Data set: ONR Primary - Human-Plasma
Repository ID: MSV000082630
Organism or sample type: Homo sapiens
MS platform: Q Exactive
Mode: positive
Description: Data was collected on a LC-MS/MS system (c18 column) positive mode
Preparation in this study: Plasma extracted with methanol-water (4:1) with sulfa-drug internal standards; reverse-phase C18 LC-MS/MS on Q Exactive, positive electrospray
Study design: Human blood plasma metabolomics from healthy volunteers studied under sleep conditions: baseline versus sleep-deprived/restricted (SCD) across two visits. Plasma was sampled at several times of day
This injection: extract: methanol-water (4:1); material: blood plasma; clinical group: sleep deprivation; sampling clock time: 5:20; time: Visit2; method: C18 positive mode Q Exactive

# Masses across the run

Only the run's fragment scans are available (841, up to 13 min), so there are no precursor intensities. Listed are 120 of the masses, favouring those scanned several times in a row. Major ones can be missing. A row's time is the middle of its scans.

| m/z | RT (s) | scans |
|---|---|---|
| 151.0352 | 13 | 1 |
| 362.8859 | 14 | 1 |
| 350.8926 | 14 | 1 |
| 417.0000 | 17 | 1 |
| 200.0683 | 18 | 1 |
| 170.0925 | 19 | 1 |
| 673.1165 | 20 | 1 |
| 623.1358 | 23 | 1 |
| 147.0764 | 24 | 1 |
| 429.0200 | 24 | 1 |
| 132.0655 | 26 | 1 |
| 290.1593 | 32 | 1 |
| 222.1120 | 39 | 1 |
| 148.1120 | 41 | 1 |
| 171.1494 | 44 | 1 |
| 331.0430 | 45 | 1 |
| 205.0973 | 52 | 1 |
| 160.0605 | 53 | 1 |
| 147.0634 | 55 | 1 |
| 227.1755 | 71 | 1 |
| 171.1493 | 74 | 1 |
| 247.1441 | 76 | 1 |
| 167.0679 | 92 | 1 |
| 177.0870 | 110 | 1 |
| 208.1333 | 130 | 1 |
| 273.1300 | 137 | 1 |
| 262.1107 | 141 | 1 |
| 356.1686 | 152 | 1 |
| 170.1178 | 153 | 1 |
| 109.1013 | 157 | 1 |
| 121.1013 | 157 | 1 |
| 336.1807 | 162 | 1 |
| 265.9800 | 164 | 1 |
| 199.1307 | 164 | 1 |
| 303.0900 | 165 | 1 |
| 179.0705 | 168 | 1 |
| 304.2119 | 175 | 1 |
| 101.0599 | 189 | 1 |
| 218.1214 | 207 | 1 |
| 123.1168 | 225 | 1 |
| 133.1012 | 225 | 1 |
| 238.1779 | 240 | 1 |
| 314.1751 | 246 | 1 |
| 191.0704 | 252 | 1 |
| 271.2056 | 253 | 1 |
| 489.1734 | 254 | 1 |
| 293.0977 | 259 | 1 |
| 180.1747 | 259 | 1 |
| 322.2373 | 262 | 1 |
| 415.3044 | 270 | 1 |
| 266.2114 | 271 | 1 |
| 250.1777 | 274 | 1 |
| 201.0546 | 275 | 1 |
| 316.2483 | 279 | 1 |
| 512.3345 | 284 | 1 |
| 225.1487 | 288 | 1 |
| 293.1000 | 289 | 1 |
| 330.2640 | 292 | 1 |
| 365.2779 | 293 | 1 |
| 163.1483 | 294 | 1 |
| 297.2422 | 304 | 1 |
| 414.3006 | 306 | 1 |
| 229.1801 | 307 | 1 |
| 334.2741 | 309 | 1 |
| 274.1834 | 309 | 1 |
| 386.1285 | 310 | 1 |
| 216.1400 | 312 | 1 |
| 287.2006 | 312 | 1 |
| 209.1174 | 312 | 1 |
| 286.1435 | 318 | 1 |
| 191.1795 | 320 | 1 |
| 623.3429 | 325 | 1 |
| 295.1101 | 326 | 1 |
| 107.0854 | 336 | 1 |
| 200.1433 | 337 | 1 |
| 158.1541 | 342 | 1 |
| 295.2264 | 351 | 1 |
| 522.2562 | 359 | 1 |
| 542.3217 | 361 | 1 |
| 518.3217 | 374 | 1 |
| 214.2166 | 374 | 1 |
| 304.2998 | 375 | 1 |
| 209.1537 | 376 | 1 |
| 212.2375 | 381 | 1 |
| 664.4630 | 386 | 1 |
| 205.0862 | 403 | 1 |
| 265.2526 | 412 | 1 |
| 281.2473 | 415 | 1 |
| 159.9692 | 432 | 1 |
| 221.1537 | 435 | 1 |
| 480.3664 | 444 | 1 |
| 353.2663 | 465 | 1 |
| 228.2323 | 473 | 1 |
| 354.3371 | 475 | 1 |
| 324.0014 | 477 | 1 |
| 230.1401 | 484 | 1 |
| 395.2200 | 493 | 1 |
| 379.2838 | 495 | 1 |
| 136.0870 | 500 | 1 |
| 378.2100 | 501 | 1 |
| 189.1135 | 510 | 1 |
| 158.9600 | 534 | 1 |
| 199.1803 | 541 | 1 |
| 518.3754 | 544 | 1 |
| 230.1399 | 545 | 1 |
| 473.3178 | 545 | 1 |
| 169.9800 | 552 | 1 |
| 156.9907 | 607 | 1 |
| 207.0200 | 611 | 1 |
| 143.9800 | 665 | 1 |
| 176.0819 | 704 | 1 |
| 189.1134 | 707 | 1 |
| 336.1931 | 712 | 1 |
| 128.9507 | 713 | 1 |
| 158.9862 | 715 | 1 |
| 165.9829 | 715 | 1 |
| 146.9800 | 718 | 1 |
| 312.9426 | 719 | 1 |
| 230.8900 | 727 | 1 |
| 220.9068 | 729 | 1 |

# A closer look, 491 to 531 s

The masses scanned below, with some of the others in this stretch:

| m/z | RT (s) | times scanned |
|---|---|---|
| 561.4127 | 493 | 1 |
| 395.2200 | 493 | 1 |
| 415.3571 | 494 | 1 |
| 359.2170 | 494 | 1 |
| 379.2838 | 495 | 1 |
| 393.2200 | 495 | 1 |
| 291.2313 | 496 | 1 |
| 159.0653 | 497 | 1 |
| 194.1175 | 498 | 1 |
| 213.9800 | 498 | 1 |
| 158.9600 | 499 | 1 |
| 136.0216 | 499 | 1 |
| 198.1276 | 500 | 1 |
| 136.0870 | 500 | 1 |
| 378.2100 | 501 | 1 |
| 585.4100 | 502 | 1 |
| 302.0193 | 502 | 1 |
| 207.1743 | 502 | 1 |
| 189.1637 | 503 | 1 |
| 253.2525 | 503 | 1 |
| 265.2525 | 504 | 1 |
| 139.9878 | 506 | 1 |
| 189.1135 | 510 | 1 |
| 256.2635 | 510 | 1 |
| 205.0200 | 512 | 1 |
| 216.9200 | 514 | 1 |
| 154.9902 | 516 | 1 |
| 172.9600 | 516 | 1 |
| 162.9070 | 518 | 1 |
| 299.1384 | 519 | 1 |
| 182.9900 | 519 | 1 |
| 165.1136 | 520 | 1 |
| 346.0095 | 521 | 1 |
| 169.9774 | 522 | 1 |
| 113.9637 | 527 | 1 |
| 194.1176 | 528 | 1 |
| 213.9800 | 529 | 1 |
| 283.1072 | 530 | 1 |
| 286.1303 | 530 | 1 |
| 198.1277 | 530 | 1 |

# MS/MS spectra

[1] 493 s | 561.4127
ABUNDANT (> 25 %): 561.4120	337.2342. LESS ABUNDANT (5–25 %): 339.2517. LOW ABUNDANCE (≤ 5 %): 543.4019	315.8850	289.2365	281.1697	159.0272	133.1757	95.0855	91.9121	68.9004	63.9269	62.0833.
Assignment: Best ion formula, uncertain: C32H58NaO6+. This scan alone may not settle the call.
Assigned peaks: 95.0855 C7H11+; 159.0272 C4H8NaO5+; 289.2365 C16H33O4+; 337.2342 C18H34NaO4+; 543.4019 C32H56NaO5+ (loss of H2O); 561.4120 precursor

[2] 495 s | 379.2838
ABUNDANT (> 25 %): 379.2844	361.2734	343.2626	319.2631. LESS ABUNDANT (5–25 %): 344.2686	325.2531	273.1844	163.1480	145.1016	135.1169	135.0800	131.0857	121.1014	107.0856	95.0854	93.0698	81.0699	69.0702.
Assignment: The ion is C23H39O4+.
Assigned peaks: 69.0702 C5H9+; 81.0699 C6H9+; 93.0698 C7H9+; 95.0854 C7H11+; 107.0856 C8H11+; 121.1014 C9H13+; 131.0857 C10H11+; 135.0800 C9H11O+; 135.1169 C10H15+; 145.1016 C11H13+; 163.1480 C12H19+; 319.2631 C21H35O2+ (loss of C2H4O2); 325.2531 C23H33O+ (loss of 3 H2O); 343.2626 C23H35O2+ (loss of 2 H2O); 361.2734 C23H37O3+ (loss of H2O); 379.2844 precursor

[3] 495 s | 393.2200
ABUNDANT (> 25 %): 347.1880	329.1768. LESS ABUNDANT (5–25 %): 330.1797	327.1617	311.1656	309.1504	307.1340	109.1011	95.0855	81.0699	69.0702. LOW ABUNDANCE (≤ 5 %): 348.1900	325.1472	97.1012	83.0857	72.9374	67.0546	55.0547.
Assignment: Low-mass fragments fit 109.1011 C8H13+, 95.0855 C7H11+, 81.0699 C6H9+, 69.0702 C5H9+.

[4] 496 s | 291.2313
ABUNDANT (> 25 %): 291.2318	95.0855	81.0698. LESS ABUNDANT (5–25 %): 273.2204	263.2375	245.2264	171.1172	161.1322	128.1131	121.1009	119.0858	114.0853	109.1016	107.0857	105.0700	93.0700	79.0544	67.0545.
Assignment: The ion is C19H31O2+.
Assigned peaks: 67.0545 C5H7+; 79.0544 C6H7+; 81.0698 C6H9+; 93.0700 C7H9+; 95.0855 C7H11+; 105.0700 C8H9+; 107.0857 C8H11+; 109.1016 C8H13+; 119.0858 C9H11+; 121.1009 C9H13+; 161.1322 C12H17+; 245.2264 C18H29+ (loss of CH2O2); 263.2375 C18H31O+ (loss of CO); 273.2204 C19H29O+ (loss of H2O); 291.2318 precursor

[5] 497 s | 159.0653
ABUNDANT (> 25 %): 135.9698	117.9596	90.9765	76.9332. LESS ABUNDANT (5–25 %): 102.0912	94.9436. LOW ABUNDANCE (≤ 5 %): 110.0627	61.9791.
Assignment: Likely inorganic or metal-containing ion.

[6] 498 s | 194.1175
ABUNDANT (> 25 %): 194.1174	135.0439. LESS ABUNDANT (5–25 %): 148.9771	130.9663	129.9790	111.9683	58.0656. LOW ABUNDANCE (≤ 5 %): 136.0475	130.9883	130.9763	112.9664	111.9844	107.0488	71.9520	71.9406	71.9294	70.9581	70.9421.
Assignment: [M]+ of C11H16NO2; best candidate, uncertain: (4-carboxyphenyl)methyl-trimethylazanium, C[N+](C)(C)Cc1ccc(C(=O)O)cc1.
Assigned peaks: 58.0656 C3H8N+; 107.0488 C7H7O+ (loss of C4H9NO); 135.0439 C8H7O2+ (loss of C3H9N); 194.1174 precursor
Chance of each structure for C11H16NO2 [M]+: (4-carboxyphenyl)methyl-trimethylazanium, C[N+](C)(C)Cc1ccc(C(=O)O)cc1, p=53%; not listed, p=47%

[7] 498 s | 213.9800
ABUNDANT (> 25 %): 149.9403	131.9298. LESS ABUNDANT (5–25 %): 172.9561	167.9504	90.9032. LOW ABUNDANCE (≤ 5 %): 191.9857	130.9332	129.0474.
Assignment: Likely inorganic or metal-containing ion.

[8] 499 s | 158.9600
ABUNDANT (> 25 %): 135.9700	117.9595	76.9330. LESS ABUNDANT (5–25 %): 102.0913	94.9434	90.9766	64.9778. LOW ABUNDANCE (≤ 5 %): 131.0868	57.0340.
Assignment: Likely inorganic or metal-containing ion.

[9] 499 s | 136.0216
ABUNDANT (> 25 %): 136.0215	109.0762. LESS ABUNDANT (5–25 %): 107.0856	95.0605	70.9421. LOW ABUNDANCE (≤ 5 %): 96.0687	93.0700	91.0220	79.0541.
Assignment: No annotation.

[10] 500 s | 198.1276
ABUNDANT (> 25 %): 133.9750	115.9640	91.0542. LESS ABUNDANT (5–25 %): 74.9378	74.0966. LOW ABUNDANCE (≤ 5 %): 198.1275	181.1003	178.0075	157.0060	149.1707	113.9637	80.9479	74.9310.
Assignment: The ion is C14H16N+. Much of the strong signal is not assigned to this ion.

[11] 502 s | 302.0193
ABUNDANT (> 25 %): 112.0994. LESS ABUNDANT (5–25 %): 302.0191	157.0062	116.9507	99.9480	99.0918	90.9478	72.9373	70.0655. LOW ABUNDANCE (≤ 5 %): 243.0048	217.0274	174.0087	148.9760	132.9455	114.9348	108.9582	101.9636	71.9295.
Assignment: Low-mass fragments fit 99.0918 C5H11N2+, 70.0655 C4H8N+. Possible markers: 70.0655 (proline immonium).

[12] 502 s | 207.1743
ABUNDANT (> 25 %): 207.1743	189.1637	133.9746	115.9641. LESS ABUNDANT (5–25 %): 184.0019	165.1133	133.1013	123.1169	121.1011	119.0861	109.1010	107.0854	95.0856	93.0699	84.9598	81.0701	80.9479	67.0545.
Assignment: Likely formula C14H22O ([M+H]+, ion C14H23O+).

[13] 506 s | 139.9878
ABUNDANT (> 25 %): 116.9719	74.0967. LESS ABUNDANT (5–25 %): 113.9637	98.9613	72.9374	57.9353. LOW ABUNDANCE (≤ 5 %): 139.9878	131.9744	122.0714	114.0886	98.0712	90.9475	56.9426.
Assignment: Likely inorganic or metal-containing ion. This scan alone may not settle the call.

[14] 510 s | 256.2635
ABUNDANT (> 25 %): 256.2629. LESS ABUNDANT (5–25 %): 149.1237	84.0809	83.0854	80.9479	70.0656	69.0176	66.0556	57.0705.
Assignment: Best ion formula, uncertain: C16H34NO+.
Assigned peaks: 57.0705 C4H9+; 70.0656 C4H8N+; 83.0854 C6H11+; 84.0809 C5H10N+; 256.2629 precursor
Chance of each structure for C16H33NO [M+H]+: CCCCC(CCC)CC1CCN(CCO)CC1 (in silico), p=6%; 3-[4-(2-propylpentyl)piperidin-1-yl]propan-1-ol, CCCC(CCC)CC1CCN(CCCO)CC1, p=5%; 4-(4-heptylpiperidin-1-yl)butan-1-ol, CCCCCCCC1CCN(CCCCO)CC1, p=3%; not listed, p=86%

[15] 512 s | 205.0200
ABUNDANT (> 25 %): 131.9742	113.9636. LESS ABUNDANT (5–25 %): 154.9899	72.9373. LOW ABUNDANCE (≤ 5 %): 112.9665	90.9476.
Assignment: Likely inorganic or metal-containing ion.

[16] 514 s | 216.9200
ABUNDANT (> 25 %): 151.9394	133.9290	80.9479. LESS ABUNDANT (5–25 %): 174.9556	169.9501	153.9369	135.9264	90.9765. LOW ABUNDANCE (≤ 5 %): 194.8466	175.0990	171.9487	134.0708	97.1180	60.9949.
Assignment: Likely inorganic or metal-containing ion.

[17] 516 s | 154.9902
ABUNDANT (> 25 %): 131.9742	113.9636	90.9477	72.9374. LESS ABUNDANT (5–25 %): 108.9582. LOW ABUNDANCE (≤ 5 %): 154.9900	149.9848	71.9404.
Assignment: Likely inorganic or metal-containing ion.

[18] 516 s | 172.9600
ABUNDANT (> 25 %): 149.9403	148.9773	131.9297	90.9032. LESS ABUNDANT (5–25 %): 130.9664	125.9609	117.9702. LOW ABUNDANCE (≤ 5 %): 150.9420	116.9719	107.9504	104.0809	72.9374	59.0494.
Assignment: Likely inorganic or metal-containing ion.

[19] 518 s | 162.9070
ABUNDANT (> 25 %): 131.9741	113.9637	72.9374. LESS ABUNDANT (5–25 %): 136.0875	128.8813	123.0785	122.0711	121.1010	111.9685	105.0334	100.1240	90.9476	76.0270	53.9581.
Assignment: Likely inorganic or metal-containing ion.

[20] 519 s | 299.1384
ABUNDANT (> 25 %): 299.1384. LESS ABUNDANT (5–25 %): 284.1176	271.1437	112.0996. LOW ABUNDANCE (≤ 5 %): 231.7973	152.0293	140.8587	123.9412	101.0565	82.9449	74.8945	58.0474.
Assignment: Best ion formula, uncertain: C17H19N2O3+. This scan alone may not settle the call.

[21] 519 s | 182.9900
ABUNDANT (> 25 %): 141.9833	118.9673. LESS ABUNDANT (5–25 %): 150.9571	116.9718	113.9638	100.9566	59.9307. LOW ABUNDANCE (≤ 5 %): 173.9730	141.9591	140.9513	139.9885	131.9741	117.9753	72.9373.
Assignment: Likely inorganic or metal-containing ion.

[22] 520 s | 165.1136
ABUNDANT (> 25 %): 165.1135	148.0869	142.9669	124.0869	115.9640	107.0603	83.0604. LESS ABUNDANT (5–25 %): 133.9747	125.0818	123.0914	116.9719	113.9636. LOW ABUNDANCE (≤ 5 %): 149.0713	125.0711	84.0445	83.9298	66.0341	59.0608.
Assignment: Best ion formula, uncertain: C8H13N4+.
Assigned peaks: 59.0608 C2H7N2+; 66.0341 C4H4N+ (loss of C4H9N3); 83.0604 C4H7N2+ (loss of C4H6N2); 107.0603 C6H7N2+ (loss of C2H6N2); 123.0914 C7H11N2+ (loss of CH2N2); 124.0869 C6H10N3+ (loss of C2H3N); 125.0818 C5H9N4+ (loss of C3H4); 148.0869 C8H10N3+ (loss of NH3); 165.1135 precursor

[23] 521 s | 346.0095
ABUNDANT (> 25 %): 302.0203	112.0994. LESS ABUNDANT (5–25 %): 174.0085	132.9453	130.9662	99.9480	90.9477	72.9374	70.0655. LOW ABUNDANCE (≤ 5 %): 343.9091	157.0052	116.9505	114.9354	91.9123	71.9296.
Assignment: Precursor loses CO2 to 302.0203. Low-mass fragments fit 70.0655 C4H8N+. Possible markers: 70.0655 (proline immonium).

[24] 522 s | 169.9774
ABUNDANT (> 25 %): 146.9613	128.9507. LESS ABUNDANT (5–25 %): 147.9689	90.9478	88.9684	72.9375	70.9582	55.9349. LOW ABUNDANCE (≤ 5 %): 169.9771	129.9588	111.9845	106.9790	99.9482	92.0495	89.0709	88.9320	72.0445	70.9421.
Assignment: Likely inorganic or metal-containing ion.

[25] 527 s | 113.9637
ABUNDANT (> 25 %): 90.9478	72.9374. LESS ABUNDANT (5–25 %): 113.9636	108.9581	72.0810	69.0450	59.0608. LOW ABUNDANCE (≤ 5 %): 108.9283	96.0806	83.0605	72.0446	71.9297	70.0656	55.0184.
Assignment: Reads as iron adduct ion (FeC2H4NO+).

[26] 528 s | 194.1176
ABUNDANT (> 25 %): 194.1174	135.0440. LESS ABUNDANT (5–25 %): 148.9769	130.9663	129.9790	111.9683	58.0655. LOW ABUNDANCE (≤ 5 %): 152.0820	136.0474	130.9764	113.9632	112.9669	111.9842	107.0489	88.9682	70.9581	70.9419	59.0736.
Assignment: [M]+ of C11H16NO2; best candidate, uncertain: (4-carboxyphenyl)methyl-trimethylazanium, C[N+](C)(C)Cc1ccc(C(=O)O)cc1.
Assigned peaks: 58.0655 C3H8N+; 107.0489 C7H7O+ (loss of C4H9NO); 135.0440 C8H7O2+ (loss of C3H9N); 194.1174 precursor
Chance of each structure for C11H16NO2 [M]+: (4-carboxyphenyl)methyl-trimethylazanium, C[N+](C)(C)Cc1ccc(C(=O)O)cc1, p=52%; not listed, p=48%

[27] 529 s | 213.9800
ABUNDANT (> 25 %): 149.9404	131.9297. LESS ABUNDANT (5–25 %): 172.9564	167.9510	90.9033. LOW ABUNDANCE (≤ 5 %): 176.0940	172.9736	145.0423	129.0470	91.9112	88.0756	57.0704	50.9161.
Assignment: Likely inorganic or metal-containing ion.

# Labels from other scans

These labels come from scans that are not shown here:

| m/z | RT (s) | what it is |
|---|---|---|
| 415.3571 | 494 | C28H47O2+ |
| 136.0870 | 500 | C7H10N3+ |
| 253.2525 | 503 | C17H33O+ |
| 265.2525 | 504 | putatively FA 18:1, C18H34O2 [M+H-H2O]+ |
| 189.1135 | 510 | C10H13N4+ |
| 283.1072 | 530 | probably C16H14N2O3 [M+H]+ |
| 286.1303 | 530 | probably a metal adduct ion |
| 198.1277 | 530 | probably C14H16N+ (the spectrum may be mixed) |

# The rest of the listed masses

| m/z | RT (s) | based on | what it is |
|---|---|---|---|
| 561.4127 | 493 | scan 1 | tentatively C32H58NaO6+ |
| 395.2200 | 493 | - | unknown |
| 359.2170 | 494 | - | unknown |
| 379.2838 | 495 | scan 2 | C23H39O4+ |
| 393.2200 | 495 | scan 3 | unknown |
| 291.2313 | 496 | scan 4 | C19H31O2+ |
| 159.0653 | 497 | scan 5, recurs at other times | probably an inorganic or metal-containing ion (perhaps background, or a peak's tail) |
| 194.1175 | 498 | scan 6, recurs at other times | tentatively (4-carboxyphenyl)methyl-trimethylazanium, C11H16NO2 [M]+, usually a lab contaminant (perhaps background, or a peak's tail) |
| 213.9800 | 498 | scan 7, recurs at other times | probably an inorganic or metal-containing ion (perhaps background, or a peak's tail) |
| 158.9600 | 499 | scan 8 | probably an inorganic or metal-containing ion |
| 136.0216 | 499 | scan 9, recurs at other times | unknown (perhaps background, or a peak's tail) |
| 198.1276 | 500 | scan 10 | probably C14H16N+ (the spectrum may be mixed) |
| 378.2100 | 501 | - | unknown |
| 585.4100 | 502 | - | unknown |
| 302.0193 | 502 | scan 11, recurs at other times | unknown (perhaps background, or a peak's tail) |
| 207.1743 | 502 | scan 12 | probably C14H22O [M+H]+ |
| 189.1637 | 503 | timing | probably [M+H-H2O]+ of the molecule that gives 207.1743 (C14H22O) |
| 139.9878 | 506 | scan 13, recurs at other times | probably an inorganic or metal-containing ion (perhaps background, or a peak's tail) |
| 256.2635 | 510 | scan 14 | tentatively C16H34NO+ |
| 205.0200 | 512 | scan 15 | probably an inorganic or metal-containing ion |
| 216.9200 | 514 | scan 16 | probably an inorganic or metal-containing ion |
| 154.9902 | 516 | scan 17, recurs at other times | probably an inorganic or metal-containing ion (perhaps background, or a peak's tail) |
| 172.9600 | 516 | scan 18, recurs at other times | probably an inorganic or metal-containing ion (perhaps background, or a peak's tail) |
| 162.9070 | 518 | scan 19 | probably an inorganic or metal-containing ion |
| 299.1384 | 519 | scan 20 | tentatively C17H19N2O3+ |
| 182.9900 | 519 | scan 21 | probably an inorganic or metal-containing ion |
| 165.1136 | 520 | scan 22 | tentatively C8H13N4+ |
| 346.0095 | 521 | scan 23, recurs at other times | unknown (perhaps background, or a peak's tail) |
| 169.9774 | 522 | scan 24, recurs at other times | probably an inorganic or metal-containing ion (perhaps background, or a peak's tail) |
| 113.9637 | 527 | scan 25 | probably an iron adduct ion |
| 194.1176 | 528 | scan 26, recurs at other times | tentatively (4-carboxyphenyl)methyl-trimethylazanium, C11H16NO2 [M]+, usually a lab contaminant (perhaps background, or a peak's tail) |
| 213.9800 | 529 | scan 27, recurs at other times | probably an inorganic or metal-containing ion (perhaps background, or a peak's tail) |

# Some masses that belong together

- At 502 s, 2 masses probably come from one molecule, C14H22O: 207.1743 [M+H]+ and 189.1637 [M+H-H2O]+.